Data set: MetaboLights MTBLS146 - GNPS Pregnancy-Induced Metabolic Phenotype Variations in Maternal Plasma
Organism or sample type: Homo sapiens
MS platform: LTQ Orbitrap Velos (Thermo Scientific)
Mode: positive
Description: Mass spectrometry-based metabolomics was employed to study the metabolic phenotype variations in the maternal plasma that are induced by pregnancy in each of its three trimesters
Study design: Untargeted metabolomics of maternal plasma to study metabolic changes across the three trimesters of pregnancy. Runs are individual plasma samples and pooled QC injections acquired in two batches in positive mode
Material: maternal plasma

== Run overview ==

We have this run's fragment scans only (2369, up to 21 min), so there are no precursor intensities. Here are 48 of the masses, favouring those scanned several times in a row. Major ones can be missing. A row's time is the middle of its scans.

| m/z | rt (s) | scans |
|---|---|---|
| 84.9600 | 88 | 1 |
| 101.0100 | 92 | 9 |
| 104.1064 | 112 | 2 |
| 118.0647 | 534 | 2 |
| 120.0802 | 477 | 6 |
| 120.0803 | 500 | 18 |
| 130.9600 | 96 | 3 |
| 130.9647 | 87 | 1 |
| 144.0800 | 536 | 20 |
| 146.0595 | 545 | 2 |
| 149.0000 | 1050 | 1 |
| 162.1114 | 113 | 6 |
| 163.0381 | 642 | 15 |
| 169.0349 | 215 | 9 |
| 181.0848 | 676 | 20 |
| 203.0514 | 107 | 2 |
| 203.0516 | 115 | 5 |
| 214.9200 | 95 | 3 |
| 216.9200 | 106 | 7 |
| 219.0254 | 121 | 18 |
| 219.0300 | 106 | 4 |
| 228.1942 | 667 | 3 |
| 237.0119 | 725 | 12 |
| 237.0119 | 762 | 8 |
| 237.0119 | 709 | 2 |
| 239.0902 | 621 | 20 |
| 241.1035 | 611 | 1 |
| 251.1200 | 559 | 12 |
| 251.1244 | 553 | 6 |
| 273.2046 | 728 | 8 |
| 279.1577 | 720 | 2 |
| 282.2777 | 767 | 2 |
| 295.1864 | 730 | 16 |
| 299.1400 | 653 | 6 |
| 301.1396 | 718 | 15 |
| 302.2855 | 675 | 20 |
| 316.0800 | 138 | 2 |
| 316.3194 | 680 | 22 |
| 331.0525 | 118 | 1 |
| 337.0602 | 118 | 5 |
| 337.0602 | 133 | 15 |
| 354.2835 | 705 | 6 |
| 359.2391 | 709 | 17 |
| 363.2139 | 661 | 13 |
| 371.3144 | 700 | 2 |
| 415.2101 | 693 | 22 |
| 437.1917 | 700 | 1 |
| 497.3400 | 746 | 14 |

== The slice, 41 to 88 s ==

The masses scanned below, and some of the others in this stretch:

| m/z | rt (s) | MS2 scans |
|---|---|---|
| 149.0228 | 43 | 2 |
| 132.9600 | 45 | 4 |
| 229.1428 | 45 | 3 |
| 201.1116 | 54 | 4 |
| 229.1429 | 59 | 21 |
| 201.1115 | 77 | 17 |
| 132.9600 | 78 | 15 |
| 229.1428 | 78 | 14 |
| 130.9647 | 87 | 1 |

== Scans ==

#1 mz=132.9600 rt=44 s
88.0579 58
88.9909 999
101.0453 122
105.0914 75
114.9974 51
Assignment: Reads as inorganic or metal-containing ion. This scan alone may not settle the call. Confidence 0.78.

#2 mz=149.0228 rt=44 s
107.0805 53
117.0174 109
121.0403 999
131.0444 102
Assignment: Tentative composition C8H5O3+. This scan alone may not settle the call. Much of the strong signal is not assigned to this ion.

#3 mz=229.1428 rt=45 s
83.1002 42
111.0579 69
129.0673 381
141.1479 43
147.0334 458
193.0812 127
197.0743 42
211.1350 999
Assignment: Tentative composition C12H21O4+. This scan alone may not settle the call.

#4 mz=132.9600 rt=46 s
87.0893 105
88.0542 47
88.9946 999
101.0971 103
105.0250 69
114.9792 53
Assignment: Reads as inorganic or metal-containing ion. This scan alone may not settle the call. Confidence 0.78.

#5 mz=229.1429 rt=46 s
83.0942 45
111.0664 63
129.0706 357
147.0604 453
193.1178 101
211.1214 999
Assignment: Ion formula C12H21O4+; adduct and structure open. This scan alone may not settle the call. Much of the strong signal is not assigned to this ion.

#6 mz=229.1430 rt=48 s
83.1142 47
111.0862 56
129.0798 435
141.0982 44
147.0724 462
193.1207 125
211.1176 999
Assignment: Ion formula C12H21O4+; adduct and structure open. This scan alone may not settle the call. Much of the strong signal is not assigned to this ion.

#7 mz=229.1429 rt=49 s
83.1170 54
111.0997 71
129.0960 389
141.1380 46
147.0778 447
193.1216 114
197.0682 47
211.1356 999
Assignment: Tentative composition C12H21O4+.

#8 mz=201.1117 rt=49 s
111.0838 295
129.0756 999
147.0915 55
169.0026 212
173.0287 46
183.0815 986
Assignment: Tentative composition C10H17O4+. This scan alone may not settle the call. Much of the strong signal is not assigned to this ion.

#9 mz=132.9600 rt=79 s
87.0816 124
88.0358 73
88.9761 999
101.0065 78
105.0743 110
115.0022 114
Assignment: Reads as inorganic or metal-containing ion. This scan alone may not settle the call. Confidence 0.78.

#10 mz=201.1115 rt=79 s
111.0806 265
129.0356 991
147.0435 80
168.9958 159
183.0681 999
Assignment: Tentative composition C10H17O4+. This scan alone may not settle the call. Much of the strong signal is not assigned to this ion.

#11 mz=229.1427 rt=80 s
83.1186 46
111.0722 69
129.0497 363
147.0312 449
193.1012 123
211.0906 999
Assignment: Tentative composition C12H21O4+. This scan alone may not settle the call. Much of the strong signal is not assigned to this ion.

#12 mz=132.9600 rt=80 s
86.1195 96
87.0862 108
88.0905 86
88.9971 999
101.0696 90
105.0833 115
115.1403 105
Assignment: Reads as inorganic or metal-containing ion. This scan alone may not settle the call. Confidence 0.78.

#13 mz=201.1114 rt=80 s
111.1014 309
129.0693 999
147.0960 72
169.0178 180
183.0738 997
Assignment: Tentative composition C10H17O4+. This scan alone may not settle the call.

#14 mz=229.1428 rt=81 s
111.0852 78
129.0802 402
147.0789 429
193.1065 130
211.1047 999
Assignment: Tentative composition C12H21O4+. This scan alone may not settle the call. Much of the strong signal is not assigned to this ion.

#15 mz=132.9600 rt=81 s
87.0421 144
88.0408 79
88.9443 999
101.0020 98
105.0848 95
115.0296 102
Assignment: Reads as inorganic or metal-containing ion. This scan alone may not settle the call. Confidence 0.78.

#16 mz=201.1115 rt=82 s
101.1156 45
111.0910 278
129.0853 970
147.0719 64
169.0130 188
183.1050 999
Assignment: Tentative composition C10H17O4+. This scan alone may not settle the call. Much of the strong signal is not assigned to this ion.

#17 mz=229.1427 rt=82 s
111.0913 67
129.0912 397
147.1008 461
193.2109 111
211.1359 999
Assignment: Ion formula C12H21O4+; adduct and structure open. This scan alone may not settle the call.

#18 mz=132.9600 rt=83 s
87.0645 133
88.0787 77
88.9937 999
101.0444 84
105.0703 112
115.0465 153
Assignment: Reads as inorganic or metal-containing ion. This scan alone may not settle the call. Confidence 0.78.

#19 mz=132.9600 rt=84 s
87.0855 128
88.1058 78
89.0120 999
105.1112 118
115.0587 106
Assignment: Reads as inorganic or metal-containing ion. This scan alone may not settle the call. Confidence 0.78.

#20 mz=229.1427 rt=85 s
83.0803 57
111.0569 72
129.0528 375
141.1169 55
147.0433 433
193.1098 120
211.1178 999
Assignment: Tentative composition C12H21O4+. This scan alone may not settle the call. Much of the strong signal is not assigned to this ion.

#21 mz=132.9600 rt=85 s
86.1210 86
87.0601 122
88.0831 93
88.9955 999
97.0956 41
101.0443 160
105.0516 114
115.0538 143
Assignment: Reads as inorganic or metal-containing ion. This scan alone may not settle the call. Confidence 0.78.

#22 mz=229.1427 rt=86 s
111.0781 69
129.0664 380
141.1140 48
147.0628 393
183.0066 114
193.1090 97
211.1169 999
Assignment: Ion formula C12H21O4+; adduct and structure open. This scan alone may not settle the call. Much of the strong signal is not assigned to this ion.

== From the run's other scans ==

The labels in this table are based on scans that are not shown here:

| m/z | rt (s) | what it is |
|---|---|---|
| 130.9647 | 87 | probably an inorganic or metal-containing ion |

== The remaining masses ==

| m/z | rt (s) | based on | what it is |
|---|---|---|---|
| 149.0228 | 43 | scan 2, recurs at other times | tentatively C8H5O3+ (the spectrum may be mixed) (perhaps background, or a peak's tail) |
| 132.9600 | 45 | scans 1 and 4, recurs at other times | probably an inorganic or metal-containing ion (perhaps background, or a peak's tail) |
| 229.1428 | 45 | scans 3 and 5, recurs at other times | tentatively C12H21O4+ (perhaps background, or a peak's tail) |
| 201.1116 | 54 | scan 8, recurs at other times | tentatively C10H17O4+ (the spectrum may be mixed) (perhaps background, or a peak's tail) |
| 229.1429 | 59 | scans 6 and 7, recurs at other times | probably C12H21O4+ (the spectrum may be mixed) (perhaps background, or a peak's tail) |
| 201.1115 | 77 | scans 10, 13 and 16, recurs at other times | tentatively C10H17O4+ (the spectrum may be mixed) (perhaps background, or a peak's tail) |
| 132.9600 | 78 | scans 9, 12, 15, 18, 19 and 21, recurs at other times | probably an inorganic or metal-containing ion (perhaps background, or a peak's tail) |
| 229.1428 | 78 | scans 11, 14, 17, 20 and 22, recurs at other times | tentatively C12H21O4+ (the spectrum may be mixed) (perhaps background, or a peak's tail) |